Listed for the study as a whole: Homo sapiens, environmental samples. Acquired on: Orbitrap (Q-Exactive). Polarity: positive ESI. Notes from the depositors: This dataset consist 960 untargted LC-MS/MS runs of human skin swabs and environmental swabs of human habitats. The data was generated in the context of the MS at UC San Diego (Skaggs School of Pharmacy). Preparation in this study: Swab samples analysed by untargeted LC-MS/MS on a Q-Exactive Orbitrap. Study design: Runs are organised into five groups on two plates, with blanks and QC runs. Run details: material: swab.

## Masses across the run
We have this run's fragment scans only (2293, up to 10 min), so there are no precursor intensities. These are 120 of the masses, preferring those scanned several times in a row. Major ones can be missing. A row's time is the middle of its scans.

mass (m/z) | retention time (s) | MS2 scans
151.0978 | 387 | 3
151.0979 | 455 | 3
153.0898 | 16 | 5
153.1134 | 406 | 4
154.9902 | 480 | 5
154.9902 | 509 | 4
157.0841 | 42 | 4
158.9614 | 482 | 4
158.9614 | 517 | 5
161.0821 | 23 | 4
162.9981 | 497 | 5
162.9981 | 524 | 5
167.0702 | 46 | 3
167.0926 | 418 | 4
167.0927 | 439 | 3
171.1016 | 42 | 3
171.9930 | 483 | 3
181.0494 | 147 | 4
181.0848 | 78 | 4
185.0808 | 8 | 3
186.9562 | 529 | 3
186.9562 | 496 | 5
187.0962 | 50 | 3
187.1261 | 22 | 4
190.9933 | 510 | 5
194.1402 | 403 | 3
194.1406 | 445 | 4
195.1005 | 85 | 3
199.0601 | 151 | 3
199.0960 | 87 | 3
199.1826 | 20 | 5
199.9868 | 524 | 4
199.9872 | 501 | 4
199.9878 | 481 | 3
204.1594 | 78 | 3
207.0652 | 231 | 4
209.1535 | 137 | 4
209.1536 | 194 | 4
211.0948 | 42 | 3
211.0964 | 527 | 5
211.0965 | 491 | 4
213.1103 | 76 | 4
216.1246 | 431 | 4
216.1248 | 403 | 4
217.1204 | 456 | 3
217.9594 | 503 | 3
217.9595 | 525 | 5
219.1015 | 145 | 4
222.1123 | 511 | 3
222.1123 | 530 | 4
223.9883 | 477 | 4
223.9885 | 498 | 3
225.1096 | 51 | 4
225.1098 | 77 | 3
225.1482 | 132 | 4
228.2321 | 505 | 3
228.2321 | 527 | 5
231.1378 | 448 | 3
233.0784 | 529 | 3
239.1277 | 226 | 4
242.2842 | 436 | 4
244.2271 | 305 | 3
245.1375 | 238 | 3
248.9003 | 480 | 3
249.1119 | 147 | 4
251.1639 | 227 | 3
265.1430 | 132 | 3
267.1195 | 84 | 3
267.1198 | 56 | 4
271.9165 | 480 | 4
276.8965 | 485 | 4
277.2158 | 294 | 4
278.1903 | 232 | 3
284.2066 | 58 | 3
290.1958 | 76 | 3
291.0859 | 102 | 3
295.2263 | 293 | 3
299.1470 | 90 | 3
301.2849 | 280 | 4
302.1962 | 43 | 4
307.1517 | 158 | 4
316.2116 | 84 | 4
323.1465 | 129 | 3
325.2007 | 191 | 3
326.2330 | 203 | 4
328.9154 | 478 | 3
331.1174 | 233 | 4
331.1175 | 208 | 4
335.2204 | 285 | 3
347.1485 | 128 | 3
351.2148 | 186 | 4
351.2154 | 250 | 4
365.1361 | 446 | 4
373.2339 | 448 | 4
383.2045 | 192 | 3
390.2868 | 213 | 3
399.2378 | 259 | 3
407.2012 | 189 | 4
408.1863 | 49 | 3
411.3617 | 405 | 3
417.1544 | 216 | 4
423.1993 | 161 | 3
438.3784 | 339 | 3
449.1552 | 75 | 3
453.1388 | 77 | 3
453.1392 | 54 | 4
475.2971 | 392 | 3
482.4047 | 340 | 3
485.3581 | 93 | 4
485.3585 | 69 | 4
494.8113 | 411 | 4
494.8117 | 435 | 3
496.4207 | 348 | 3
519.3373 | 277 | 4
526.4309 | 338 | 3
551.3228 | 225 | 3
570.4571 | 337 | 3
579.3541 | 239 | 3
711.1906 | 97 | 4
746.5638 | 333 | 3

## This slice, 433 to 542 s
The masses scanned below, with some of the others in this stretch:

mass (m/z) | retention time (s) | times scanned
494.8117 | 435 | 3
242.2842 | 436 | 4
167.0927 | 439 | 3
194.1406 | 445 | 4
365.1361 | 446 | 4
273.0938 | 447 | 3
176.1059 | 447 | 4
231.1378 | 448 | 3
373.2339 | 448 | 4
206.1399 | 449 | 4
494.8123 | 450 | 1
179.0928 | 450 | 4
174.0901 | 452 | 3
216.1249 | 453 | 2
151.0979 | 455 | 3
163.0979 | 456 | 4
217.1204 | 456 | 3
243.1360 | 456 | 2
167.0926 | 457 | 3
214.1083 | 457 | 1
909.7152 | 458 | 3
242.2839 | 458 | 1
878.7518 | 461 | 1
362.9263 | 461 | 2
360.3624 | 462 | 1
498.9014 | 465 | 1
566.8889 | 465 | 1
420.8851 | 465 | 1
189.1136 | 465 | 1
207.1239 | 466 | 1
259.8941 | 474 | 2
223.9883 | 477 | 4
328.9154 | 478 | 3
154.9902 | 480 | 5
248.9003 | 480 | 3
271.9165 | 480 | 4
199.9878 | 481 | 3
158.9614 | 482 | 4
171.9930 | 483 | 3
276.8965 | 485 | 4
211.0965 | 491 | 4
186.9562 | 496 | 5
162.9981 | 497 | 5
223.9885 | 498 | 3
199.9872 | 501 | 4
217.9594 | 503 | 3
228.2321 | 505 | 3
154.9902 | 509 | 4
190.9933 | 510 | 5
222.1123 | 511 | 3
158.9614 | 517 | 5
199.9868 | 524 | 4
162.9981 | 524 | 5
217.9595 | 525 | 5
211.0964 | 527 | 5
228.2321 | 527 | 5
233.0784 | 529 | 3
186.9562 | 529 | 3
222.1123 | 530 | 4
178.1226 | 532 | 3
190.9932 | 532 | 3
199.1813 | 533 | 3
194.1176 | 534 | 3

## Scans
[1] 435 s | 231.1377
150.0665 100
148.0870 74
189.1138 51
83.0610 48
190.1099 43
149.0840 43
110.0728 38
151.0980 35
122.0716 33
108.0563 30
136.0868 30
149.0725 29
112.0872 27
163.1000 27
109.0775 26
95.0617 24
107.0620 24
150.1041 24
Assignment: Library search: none. No confident formula. Low-mass fragments fit 112.0872 C5H10N3+, 83.0610 C4H7N2+.

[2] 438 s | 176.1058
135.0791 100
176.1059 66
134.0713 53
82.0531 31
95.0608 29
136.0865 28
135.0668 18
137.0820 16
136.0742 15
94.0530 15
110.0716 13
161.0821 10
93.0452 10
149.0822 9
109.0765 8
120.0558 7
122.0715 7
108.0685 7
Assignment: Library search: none. No confident formula. Low-mass fragments fit 161.0821 C8H9N4+, 149.0822 C7H9N4+, 136.0865 C7H10N3+, 134.0713 C7H8N3+, 122.0715 C6H8N3+, 120.0558 C6H6N3+, 110.0716 C5H8N3+, 109.0765 C6H9N2+.

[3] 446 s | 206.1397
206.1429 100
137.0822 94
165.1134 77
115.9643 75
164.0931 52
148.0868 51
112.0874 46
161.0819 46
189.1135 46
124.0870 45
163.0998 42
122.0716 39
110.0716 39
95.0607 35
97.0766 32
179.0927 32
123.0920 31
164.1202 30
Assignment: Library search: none. No confident formula. Mass differences fit NH3 to 189.1135, C3H6 to 164.0931, C2H7N to 161.0819. Low-mass fragments fit 164.0931 C7H10N5+, 148.0868 C8H10N3+, 137.0822 C6H9N4+, 124.0870 C6H10N3+, 122.0716 C6H8N3+, 110.0716 C5H8N3+, 97.0766 C5H9N2+, 95.0607 C5H7N2+.

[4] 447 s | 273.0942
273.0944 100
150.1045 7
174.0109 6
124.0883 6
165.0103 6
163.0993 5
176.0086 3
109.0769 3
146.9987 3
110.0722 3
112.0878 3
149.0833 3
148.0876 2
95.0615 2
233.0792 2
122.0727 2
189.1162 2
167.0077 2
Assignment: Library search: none. No confident formula.

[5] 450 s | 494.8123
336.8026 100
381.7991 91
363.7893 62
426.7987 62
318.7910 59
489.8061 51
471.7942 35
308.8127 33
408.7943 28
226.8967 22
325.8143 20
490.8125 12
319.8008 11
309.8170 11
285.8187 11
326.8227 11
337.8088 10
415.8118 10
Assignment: Reads as inorganic or metal-containing ion.

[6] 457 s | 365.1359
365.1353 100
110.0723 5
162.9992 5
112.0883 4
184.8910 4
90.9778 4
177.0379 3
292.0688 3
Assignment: Best ion formula, uncertain: C20H22NaO5+. This scan alone may not settle the call.

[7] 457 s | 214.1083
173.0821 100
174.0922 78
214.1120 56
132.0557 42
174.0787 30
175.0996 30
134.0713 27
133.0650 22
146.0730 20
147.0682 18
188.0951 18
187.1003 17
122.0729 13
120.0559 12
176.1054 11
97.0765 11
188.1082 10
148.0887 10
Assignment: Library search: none. No confident formula. Low-mass fragments fit 134.0713 C7H8N3+, 132.0557 C7H6N3+, 120.0559 C6H6N3+, 97.0765 C5H9N2+.

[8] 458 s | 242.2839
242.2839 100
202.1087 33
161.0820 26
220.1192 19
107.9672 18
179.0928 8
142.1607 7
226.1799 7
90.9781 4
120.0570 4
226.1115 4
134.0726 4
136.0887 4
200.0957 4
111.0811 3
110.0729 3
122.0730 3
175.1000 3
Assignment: Best ion formula, uncertain: C16H36N+.

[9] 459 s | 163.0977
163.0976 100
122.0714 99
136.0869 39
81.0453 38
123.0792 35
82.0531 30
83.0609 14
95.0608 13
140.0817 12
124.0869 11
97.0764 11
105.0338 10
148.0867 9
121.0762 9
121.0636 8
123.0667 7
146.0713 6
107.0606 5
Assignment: Composition C8H11N4+; not identified further.
Peaks: 81.0453 C4H5N2+ (loss of C4H6N2); 83.0609 C4H7N2+ (loss of C4H4N2); 95.0608 C5H7N2+ (loss of C3H4N2); 97.0764 C5H9N2+ (loss of C3H2N2); 107.0606 C6H7N2+ (loss of C2H4N2); 121.0762 C7H9N2+ (loss of CH2N2); 122.0714 C6H8N3+ (loss of C2H3N); 124.0869 C6H10N3+ (loss of C2HN); 136.0869 C7H10N3+ (loss of HCN); 146.0713 C8H8N3+ (loss of NH3); 163.0976 C8H11N4+ precursor

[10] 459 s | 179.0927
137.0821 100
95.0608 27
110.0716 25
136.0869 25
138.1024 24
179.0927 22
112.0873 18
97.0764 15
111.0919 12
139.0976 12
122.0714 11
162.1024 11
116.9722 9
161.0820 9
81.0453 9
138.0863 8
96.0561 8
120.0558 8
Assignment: C8H11N4O+; most likely C8H10N4O as [M+H]+. No structure assigned.
Peaks: 81.0453 C4H5N2+ (loss of C4H6N2O); 95.0608 C5H7N2+ (loss of C3H4N2O); 96.0561 C4H6N3+ (loss of C4H5NO); 97.0764 C5H9N2+ (loss of C3H2N2O); 110.0716 C5H8N3+ (loss of C3H3NO); 111.0919 C6H11N2+ (loss of C2N2O); 112.0873 C5H10N3+ (loss of C3HNO); 120.0558 C6H6N3+ (loss of C2H5NO); 122.0714 C6H8N3+ (loss of C2H3NO); 136.0869 C7H10N3+ (loss of HNCO); 137.0821 C6H9N4+ (loss of C2H2O); 161.0820 C8H9N4+ (loss of H2O); 179.0927 C8H11N4O+ precursor

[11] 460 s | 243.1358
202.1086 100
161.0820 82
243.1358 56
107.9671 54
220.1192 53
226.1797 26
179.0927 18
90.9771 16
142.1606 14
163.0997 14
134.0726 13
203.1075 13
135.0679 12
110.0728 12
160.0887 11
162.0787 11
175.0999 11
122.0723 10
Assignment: Composition C12H15N6+; not identified further. This ion alone may not settle the call.

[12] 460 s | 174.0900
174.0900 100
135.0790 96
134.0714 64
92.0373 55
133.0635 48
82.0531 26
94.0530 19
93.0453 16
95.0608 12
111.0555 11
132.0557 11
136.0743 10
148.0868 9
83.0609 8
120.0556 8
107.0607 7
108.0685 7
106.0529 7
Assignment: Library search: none. No confident formula. Low-mass fragments fit 134.0714 C7H8N3+, 132.0557 C7H6N3+, 120.0556 C6H6N3+, 107.0607 C6H7N2+.

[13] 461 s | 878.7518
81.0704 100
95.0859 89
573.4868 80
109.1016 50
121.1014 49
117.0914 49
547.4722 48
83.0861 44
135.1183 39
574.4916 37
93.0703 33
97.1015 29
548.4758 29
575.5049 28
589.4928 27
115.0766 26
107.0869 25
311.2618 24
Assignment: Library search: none. No confident formula. Low-mass fragments fit 117.0914 C6H13O2+, 109.1016 C8H13+, 97.1015 C7H13+, 95.0859 C7H11+, 93.0703 C7H9+, 83.0861 C6H11+, 81.0704 C6H9+.

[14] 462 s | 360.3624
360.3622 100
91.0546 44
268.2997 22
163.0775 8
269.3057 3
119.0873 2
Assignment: Tentatively Cetalkonium, CCCCCCCCCCCCCCCC[N+](C)(C)Cc1ccccc1 or a related isomer (C25H46N, [M]+). Likely class: Benzene and substituted derivatives.
Peaks: 91.0546 C7H7+; 268.2997 C18H38N+ (loss of C7H8); 360.3622 C25H46N+ precursor

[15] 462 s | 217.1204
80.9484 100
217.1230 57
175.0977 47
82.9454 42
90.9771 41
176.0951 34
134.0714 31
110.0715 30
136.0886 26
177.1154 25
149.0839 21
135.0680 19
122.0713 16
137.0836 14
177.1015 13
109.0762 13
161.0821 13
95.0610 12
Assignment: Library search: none. No confident formula. Low-mass fragments fit 161.0821 C8H9N4+, 134.0714 C7H8N3+, 122.0713 C6H8N3+, 110.0715 C5H8N3+, 109.0762 C6H9N2+, 95.0610 C5H7N2+.

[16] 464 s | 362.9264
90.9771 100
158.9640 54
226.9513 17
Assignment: Reads as salt cluster ion.

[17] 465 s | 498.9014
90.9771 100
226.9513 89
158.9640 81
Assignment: Reads as salt cluster ion.

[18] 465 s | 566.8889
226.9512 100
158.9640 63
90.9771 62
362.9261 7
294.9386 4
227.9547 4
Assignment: Reads as salt cluster ion.

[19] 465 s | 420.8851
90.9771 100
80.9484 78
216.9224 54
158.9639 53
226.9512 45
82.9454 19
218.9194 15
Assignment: Reads as inorganic or metal-containing ion.

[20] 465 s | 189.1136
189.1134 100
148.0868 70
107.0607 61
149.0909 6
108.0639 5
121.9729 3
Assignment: Composition C10H13N4+; not identified further.
Peaks: 107.0607 C6H7N2+ (loss of C4H6N2); 148.0868 C8H10N3+ (loss of C2H3N); 189.1134 C10H13N4+ precursor

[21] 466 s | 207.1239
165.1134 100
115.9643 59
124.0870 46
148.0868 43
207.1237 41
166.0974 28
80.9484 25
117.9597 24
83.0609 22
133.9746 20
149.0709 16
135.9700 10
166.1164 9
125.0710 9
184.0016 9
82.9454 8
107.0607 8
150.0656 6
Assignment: Composition C10H15N4O+; not identified further.
Peaks: 83.0609 C4H7N2+ (loss of C6H8N2O); 107.0607 C6H7N2+ (loss of C4H8N2O); 124.0870 C6H10N3+ (loss of C4H5NO); 125.0710 C6H9N2O+ (loss of C4H6N2); 148.0868 C8H10N3+ (loss of C2H5NO); 149.0709 C8H9N2O+ (loss of C2H6N2); 150.0656 C7H8N3O+ (loss of C3H7N); 165.1134 C8H13N4+ (loss of C2H2O); 166.0974 C8H12N3O+ (loss of C2H3N); 207.1237 C10H15N4O+ precursor

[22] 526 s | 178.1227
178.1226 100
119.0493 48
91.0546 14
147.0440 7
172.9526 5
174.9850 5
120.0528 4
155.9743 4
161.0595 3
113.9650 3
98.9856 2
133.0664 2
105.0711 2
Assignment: Composition C11H16NO+; not identified further.
Peaks: 91.0546 C7H7+ (loss of C4H9NO); 119.0493 C8H7O+ (loss of C3H9N); 178.1226 C11H16NO+ precursor

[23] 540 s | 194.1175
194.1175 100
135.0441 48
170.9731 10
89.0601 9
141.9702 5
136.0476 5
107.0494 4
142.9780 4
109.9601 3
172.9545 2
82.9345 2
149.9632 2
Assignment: Composition C11H16NO2+; not identified further.
Peaks: 107.0494 C7H7O+ (loss of C4H9NO); 135.0441 C8H7O2+ (loss of C3H9N); 194.1175 C11H16NO2+ precursor

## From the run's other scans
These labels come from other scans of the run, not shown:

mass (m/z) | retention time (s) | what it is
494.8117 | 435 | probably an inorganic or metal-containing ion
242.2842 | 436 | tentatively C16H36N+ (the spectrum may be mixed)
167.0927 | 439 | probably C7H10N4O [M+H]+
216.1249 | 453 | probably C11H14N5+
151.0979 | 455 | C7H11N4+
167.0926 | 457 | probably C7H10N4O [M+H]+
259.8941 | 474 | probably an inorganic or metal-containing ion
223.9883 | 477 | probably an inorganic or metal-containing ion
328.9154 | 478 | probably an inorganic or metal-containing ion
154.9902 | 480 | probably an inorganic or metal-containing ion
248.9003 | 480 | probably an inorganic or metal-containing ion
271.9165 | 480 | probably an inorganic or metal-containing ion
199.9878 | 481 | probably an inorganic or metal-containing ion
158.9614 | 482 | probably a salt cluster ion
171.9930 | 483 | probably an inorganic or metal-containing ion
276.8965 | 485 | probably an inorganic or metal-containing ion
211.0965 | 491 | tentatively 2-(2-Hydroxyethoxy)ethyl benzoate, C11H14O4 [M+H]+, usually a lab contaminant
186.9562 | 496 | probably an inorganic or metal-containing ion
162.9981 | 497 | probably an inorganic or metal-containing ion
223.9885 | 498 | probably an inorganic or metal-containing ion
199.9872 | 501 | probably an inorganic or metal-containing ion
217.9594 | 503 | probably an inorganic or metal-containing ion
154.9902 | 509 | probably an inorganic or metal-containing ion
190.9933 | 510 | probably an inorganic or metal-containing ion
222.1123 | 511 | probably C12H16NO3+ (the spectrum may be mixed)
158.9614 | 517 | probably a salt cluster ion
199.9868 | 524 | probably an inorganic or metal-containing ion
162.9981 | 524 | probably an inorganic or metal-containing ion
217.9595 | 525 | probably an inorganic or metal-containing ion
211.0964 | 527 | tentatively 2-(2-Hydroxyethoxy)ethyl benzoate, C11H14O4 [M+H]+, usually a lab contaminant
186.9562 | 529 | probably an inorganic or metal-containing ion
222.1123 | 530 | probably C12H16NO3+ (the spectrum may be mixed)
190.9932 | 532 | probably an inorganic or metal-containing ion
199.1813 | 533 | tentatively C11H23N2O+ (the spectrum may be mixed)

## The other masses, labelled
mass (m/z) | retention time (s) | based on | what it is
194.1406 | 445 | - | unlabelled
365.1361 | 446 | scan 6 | tentatively C20H22NaO5+
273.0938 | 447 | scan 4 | unlabelled
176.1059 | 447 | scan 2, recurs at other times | unlabelled (perhaps background, or a peak's tail)
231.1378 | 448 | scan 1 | unlabelled
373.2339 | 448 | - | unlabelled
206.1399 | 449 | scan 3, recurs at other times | unlabelled (perhaps background, or a peak's tail)
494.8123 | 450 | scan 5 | probably an inorganic or metal-containing ion
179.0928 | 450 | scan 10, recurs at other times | probably C8H10N4O [M+H]+ (perhaps background, or a peak's tail)
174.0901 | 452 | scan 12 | unlabelled
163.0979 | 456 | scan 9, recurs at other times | C8H11N4+ (perhaps background, or a peak's tail)
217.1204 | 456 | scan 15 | unlabelled
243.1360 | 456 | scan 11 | probably C12H15N6+
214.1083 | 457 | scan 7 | unlabelled
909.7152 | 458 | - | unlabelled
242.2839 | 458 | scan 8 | tentatively C16H36N+
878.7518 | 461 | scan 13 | unlabelled
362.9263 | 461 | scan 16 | probably a salt cluster ion
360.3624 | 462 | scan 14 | tentatively Cetalkonium or an isomer, C25H46N [M]+, usually a lab contaminant
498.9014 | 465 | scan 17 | probably a salt cluster ion
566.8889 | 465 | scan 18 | probably a salt cluster ion
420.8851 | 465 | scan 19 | probably an inorganic or metal-containing ion
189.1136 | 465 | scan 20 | C10H13N4+
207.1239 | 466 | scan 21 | C10H15N4O+
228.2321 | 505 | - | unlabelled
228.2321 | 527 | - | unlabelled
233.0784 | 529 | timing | probably [M+Na]+ of the molecule that gives 211.0964 (tentatively 2-(2-Hydroxyethoxy)ethyl benzoate), usually a lab contaminant
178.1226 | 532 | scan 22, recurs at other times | C11H16NO+ (perhaps background, or a peak's tail)
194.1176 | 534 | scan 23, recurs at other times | C11H16NO2+ (perhaps background, or a peak's tail)

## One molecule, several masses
- At 527 s, 2 masses probably come from one molecule, tentatively 2-(2-Hydroxyethoxy)ethyl benzoate (C11H14O4), usually a lab contaminant: 211.0964 [M+H]+ and 233.0784 [M+Na]+.